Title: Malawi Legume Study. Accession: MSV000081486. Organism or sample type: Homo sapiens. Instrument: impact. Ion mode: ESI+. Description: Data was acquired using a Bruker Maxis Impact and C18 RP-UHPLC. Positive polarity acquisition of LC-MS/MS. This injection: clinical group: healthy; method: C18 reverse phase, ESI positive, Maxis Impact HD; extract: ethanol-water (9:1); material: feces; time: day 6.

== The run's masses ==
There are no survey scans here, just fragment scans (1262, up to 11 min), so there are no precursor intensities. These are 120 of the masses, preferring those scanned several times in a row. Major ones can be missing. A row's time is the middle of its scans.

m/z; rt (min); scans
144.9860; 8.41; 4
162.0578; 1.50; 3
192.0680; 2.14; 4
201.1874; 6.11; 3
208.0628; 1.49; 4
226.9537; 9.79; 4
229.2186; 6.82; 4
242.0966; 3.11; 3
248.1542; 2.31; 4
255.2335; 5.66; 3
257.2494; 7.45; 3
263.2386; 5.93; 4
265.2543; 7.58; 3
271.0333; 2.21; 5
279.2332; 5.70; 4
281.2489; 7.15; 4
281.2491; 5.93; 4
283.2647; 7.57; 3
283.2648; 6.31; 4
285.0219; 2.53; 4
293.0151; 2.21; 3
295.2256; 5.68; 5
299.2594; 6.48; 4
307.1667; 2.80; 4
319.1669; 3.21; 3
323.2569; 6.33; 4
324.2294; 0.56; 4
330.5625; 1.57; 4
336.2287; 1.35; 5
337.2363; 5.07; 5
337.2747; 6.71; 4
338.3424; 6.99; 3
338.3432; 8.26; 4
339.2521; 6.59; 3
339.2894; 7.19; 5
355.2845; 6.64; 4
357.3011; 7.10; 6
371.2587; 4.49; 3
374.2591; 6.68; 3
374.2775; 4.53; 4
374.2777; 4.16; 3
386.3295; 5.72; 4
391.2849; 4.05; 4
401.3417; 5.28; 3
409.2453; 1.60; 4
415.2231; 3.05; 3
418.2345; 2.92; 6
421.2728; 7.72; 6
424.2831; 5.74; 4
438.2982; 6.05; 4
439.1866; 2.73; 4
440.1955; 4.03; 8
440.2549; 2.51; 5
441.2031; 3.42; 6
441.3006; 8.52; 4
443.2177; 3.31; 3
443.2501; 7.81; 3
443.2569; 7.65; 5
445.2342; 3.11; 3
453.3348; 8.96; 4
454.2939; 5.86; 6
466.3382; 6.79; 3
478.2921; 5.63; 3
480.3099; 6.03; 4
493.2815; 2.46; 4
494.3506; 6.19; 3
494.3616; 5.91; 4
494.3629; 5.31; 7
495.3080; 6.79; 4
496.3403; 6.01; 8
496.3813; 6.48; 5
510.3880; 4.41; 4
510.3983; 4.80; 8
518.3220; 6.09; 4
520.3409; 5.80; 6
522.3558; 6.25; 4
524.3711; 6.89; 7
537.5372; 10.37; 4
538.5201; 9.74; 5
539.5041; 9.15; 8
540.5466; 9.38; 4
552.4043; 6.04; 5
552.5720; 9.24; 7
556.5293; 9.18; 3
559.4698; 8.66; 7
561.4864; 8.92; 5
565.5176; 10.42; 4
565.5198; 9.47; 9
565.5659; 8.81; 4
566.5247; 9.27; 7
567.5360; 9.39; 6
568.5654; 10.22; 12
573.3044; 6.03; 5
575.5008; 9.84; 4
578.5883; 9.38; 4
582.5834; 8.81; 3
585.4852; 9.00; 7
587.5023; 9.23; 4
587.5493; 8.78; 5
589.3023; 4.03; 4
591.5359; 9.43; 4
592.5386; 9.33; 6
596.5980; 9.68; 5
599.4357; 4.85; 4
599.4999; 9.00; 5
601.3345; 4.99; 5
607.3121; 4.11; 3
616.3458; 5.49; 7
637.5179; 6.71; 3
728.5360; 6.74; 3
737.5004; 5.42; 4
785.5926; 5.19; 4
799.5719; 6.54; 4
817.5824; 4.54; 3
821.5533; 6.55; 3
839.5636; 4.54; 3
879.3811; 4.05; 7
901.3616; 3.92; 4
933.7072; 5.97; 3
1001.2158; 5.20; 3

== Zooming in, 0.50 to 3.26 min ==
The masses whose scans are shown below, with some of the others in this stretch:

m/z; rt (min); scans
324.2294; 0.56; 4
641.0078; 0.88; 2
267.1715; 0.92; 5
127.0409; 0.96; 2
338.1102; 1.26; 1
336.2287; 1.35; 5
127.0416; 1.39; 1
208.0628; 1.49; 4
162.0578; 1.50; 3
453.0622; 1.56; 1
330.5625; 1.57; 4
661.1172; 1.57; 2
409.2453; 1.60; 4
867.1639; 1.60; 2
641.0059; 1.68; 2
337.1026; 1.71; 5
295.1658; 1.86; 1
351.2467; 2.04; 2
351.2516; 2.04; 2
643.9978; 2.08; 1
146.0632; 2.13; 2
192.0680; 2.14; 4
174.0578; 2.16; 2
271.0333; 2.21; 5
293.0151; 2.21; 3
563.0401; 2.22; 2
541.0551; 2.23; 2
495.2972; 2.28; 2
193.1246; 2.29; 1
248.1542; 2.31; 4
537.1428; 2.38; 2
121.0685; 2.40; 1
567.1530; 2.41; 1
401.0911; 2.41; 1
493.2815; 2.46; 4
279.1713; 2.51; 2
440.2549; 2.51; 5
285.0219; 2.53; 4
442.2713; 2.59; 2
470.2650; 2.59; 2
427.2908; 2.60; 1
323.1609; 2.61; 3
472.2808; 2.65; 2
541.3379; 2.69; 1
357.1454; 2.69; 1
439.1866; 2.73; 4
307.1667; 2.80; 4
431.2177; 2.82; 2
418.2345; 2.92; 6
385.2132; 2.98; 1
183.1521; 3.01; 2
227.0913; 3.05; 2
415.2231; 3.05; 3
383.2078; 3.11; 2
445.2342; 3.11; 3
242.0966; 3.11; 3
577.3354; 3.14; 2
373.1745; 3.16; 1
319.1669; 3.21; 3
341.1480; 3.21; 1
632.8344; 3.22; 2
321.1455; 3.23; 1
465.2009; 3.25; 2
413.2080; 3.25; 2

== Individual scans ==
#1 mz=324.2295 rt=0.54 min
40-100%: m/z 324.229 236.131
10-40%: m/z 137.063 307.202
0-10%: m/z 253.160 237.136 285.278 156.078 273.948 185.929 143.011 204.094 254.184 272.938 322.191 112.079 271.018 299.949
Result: Best ion formula, uncertain: C17H30N3O3+. This scan alone may not settle the call.

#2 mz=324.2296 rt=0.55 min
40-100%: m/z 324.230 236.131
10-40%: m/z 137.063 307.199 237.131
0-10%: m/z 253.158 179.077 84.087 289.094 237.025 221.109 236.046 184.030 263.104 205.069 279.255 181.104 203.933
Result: Best ion formula, uncertain: C17H30N3O3+. This scan alone may not settle the call.

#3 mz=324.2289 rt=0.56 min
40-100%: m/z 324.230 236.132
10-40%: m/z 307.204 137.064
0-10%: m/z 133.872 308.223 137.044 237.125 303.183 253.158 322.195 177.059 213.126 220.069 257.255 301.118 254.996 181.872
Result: Best ion formula, uncertain: C17H30N3O3+.

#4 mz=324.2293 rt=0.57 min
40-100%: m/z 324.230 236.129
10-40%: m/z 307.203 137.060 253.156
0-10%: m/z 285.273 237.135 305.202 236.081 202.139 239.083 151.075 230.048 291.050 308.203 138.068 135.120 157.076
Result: C17H30N3O3+; most likely C17H29N3O3 as [M+H]+. No structure assigned. This scan alone may not settle the call. Estimated probability 0.71.
Peak assignments:
- 137.060 C8H9O2+
- 151.075 C9H11O2+
- 157.076 C10H9N2+
- 236.129 C13H18NO3+
- 253.156 C13H21N2O3+
- 307.203 C17H27N2O3+
- 324.230 C17H30N3O3+ precursor

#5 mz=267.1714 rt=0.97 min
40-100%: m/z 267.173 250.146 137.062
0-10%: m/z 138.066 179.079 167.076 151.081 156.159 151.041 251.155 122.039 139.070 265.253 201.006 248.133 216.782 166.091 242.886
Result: Best ion formula, uncertain: C14H23N2O3+. Estimated probability 0.53.
Structure candidates for C14H22N2O3 [M+H]+, most likely first:
- COc1cc(CCC(=O)NCCCCN)ccc1O (32%)
- not listed (68%)
Peak assignments:
- 250.146 C14H20NO3+
- 267.173 C14H23N2O3+ precursor

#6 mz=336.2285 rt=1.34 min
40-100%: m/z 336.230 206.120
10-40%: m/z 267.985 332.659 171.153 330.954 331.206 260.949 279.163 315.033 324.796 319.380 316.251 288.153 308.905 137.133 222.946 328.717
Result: The ion is C18H30N3O3+. This scan alone may not settle the call. Some main peaks are unassigned, so the spectrum may be mixed.

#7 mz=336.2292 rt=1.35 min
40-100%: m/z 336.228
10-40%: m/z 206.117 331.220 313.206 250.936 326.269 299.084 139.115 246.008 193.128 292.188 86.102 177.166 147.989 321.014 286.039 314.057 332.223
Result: The ion is C18H30N3O3+. This scan alone may not settle the call. Some main peaks are unassigned, so the spectrum may be mixed.

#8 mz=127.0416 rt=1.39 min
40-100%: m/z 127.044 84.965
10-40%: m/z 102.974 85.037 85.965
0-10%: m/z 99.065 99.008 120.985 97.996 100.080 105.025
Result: Reads as inorganic or metal-containing ion. Estimated probability 0.80.

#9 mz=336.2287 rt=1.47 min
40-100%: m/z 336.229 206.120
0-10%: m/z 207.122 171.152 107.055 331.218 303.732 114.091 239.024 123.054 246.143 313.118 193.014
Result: Best ion formula, uncertain: C18H30N3O3+. This scan alone may not settle the call.

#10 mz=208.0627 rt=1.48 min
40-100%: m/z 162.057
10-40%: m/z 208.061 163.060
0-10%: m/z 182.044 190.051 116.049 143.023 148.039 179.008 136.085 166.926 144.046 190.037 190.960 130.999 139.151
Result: Best ion formula, uncertain: C7H14NO4S+. This scan alone may not settle the call.

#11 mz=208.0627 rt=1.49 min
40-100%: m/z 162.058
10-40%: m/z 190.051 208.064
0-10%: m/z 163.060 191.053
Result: C7H14NO4S+; most likely C7H13NO4S as [M+H]+. No structure assigned. Estimated probability 0.76. Class: Carboxylic acids and derivatives. This scan alone may not settle the call.
Peak assignments:
- 162.058 C6H12NO2S+
- 208.064 C7H14NO4S+ precursor

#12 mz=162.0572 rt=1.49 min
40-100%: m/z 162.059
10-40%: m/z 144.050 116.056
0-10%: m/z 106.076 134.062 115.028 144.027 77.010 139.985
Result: Best ion formula, uncertain: C6H12NO2S+. This scan alone may not settle the call.

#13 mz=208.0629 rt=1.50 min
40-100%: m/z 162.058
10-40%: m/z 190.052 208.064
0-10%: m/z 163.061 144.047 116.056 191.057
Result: C7H14NO4S+; most likely C7H13NO4S as [M+H]+. No structure assigned. Estimated probability 0.75. Class: Carboxylic acids and derivatives.
Peak assignments:
- 144.047 C6H10NOS+
- 162.058 C6H12NO2S+
- 190.052 C7H12NO3S+
- 208.064 C7H14NO4S+ precursor

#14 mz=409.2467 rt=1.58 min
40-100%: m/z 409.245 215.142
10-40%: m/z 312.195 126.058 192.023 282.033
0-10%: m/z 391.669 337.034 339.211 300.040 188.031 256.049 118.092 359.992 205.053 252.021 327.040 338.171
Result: Best ion formula, uncertain: C20H33N4O5+. This scan alone may not settle the call.

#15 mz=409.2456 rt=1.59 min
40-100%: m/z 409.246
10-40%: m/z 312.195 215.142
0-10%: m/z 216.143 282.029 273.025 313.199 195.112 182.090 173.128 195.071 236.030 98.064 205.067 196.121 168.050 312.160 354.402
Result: C20H33N4O5+; most likely C20H32N4O5 as [M+H]+. No structure assigned. Estimated probability 0.91. Class: Polypeptides. This scan alone may not settle the call.
Structure candidates for C20H32N4O5 [M+H]+, most likely first:
- CC(C)C(NC(=O)C1CCCN1C(=O)C1CCCN1C(=O)C1CCCN1)C(=O)O (in silico) (21%)
- not listed (79%)
Peak assignments:
- 173.128 C8H17N2O2+
- 195.112 C10H15N2O2+
- 312.160 C19H22NO3+
- 409.246 C20H33N4O5+ precursor

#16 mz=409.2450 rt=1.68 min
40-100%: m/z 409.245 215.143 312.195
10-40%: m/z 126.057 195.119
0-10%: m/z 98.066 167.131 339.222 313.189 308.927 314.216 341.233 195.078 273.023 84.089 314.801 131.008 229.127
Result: C20H33N4O5+; most likely C20H32N4O5 as [M+H]+. No structure assigned. Estimated probability 0.93. Class: Polypeptides. This scan alone may not settle the call.
Structure candidates for C20H32N4O5 [M+H]+, most likely first:
- CC(C)C(NC(=O)C1CCCN1C(=O)C1CCCN1C(=O)C1CCCN1)C(=O)O (in silico) (21%)
- not listed (79%)
Peak assignments:
- 131.008 C3H3N2O4+
- 195.078 C9H11N2O3+
- 215.143 C15H19O+
- 409.245 C20H33N4O5+ precursor

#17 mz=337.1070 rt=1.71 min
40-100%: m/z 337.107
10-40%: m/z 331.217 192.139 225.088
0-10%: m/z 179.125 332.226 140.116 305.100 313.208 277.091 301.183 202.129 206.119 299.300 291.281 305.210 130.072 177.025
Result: Best ion formula, uncertain: C18H18NaO5+. This ion alone may not settle the call.

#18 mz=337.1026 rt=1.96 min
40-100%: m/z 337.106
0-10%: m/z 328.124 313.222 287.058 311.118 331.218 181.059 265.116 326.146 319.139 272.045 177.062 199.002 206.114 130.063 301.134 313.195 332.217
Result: Best ion formula, uncertain: C18H18NaO5+. This ion alone may not settle the call.

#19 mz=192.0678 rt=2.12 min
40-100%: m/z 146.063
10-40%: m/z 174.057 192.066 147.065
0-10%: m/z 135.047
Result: Precursor loses H2O to 174.057. Candidate ion formulas, none certain: C7H14NO3S+ 0.71. Top candidate: [M+H]+ of C7H13NO3S. If C7H14NO3S+: fragments: 146.063 C6H12NOS+, 135.047 C5H11O2S+.

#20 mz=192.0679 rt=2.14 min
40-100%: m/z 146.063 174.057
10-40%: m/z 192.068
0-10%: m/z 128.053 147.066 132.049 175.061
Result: C7H14NO3S+; most likely C7H13NO3S as [M+H]+. No structure assigned. Estimated probability 0.81.
Peak assignments:
- 128.053 C6H10NS+
- 146.063 C6H12NOS+
- 174.057 C7H12NO2S+
- 192.068 C7H14NO3S+ precursor

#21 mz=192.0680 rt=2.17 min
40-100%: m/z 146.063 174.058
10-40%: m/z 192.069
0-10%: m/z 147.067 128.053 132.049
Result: C7H14NO3S+; most likely C7H13NO3S as [M+H]+. No structure assigned. Estimated probability 0.81.
Peak assignments:
- 128.053 C6H10NS+
- 146.063 C6H12NOS+
- 174.058 C7H12NO2S+
- 192.069 C7H14NO3S+ precursor

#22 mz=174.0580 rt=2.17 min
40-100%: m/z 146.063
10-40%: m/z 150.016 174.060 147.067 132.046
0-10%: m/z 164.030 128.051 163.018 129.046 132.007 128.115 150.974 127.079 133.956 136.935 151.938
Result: Elutes with scan 20, and together they fit one molecule, C7H13NO3S, as [M+H]+ there and [M+H-H2O]+ here. The ion is then C7H12NO2S+.
Structure candidates for C7H11NO2S [M+H]+, most likely first:
- 3-(2-hydroxyethyl)-6-thia-3-azabicyclo[3.1.1]heptan-2-one, O=C1C2CC(CN1CCO)S2 (10%)
- not listed (90%)
Peak assignments:
- 146.063 C6H12NOS+
- 174.060 C7H12NO2S+ precursor

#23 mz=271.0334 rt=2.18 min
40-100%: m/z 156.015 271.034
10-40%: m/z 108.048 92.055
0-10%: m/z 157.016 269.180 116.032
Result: The ion is C9H11N4O2S2+. This scan alone may not settle the call.

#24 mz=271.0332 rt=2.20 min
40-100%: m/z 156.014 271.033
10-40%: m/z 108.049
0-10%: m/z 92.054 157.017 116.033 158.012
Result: C9H10N4O2S2, seen as [M+H]+; assigned to sulfamethizole, Cc1nnc(NS(=O)(=O)c2ccc(N)cc2)s1.

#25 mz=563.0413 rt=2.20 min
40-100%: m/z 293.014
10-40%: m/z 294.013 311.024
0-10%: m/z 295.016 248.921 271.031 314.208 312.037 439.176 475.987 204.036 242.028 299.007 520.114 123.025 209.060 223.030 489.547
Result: Comes out with scan 24, and the two masses fit one molecule, C9H10N4O2S2, as [M+H]+ there and [2M+Na]+ here. Without that clue: Best ion formula, uncertain: C24H30Br2NaO4+. Estimated probability 0.54.
Peak assignments:
- 271.031 C10H17BrNaO2+
- 293.014 C12H15BrNaO2+
- 299.007 C16H12BrO+
- 311.024 C12H17BrNaO3+

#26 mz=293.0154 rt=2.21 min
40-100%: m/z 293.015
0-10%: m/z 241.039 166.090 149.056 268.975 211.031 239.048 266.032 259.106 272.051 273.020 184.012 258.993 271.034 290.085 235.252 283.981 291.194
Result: Comes out with scan 24, and the two masses fit one molecule, C9H10N4O2S2, as [M+H]+ there and [M+Na]+ here. That would make the ion C9H10N4NaO2S2+.

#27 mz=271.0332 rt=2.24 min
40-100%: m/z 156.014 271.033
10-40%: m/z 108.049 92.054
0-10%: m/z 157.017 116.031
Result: [M+H]+ of sulfamethizole (C9H10N4O2S2); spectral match. Cc1nnc(NS(=O)(=O)c2ccc(N)cc2)s1. Belongs to Benzene and substituted derivatives.

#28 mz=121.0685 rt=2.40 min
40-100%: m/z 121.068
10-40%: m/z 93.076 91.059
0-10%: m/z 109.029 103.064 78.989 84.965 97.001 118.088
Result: C5H13OS+; most likely C5H12OS as [M+H]+. No structure assigned.

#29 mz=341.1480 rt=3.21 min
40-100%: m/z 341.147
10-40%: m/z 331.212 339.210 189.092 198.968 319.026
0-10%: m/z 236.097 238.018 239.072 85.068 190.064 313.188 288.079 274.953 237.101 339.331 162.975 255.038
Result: Best ion formula, uncertain: C17H22N2NaO4+. This scan alone may not settle the call.

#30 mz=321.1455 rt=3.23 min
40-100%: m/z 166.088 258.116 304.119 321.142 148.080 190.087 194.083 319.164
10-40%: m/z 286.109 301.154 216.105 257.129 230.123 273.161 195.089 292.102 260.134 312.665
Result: Precursor loses NH3 to 304.119, H2O + NH3 to 286.109, CH2O2 + H2O to 257.129.

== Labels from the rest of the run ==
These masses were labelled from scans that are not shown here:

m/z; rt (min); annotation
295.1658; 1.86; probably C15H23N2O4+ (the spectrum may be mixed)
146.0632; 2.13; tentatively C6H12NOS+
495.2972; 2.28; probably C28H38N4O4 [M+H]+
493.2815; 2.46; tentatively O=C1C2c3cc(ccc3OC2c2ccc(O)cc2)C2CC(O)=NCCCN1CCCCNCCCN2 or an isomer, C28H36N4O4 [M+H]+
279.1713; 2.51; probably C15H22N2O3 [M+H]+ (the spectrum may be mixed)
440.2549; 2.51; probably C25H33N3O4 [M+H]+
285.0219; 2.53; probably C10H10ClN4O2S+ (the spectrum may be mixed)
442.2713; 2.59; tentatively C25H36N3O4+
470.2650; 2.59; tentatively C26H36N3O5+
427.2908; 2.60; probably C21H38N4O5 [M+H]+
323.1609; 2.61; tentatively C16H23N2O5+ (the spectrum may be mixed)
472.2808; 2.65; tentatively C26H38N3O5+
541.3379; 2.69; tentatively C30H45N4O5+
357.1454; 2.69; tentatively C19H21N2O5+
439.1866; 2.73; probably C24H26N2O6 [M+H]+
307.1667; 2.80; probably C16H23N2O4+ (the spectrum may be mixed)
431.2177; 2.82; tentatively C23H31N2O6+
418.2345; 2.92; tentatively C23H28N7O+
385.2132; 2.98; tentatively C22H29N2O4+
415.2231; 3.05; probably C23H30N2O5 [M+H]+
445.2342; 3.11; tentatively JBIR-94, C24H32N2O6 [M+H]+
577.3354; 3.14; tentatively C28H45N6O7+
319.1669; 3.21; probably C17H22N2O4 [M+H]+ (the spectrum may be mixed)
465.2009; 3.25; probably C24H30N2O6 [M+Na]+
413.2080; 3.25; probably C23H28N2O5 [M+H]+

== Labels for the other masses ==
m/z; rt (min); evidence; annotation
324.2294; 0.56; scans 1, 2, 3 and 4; probably C17H29N3O3 [M+H]+
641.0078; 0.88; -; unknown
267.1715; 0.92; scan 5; tentatively C14H23N2O3+
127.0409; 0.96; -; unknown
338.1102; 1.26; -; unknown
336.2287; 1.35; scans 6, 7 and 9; probably C18H30N3O3+ (the spectrum may be mixed)
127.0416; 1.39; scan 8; probably an inorganic or metal-containing ion
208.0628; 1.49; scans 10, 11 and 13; probably C7H13NO4S [M+H]+
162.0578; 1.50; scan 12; tentatively C6H12NO2S+
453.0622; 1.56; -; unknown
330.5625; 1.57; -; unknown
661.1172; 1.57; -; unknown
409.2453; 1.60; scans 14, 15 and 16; probably C20H32N4O5 [M+H]+
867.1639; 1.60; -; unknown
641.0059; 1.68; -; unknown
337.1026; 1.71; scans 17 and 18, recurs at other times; tentatively C18H18NaO5+ (perhaps background, or a peak's tail)
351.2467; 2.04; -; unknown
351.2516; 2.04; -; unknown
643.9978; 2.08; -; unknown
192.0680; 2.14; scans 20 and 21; probably C7H13NO3S [M+H]+
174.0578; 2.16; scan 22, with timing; probably [M+H-H2O]+ of the molecule that gives 192.0680 (C7H13NO3S)
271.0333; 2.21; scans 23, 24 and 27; likely sulfamethizole, C9H10N4O2S2 [M+H]+, often an added standard
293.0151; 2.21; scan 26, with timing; probably [M+Na]+ of the molecule that gives 271.0333 (likely sulfamethizole), often an added standard
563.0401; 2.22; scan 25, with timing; tentatively C24H30Br2NaO4+, though it may just be [2M+Na]+ of the molecule that gives 271.0333 (likely sulfamethizole), often an added standard
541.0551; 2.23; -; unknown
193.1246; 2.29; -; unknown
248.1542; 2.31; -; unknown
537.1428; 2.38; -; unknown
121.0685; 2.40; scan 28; probably C5H12OS [M+H]+
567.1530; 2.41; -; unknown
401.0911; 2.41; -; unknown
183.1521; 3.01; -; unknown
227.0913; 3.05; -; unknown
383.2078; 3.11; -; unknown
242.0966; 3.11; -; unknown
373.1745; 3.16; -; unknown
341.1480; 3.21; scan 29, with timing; probably [M+Na]+ of the molecule that gives 319.1669 (C17H22N2O4)
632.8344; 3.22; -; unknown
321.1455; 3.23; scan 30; unknown

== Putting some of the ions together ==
- At 2.14 min, 2 masses probably come from one molecule, C7H13NO3S: 192.0680 [M+H]+ and 174.0578 [M+H-H2O]+.
- At 2.21 min, 2 masses probably come from one molecule, likely sulfamethizole (C9H10N4O2S2), often an added standard: 271.0333 [M+H]+ and 293.0151 [M+Na]+.
- At 3.21 min, 2 masses probably come from one molecule, C17H22N2O4: 319.1669 [M+H]+ and 341.1480 [M+Na]+.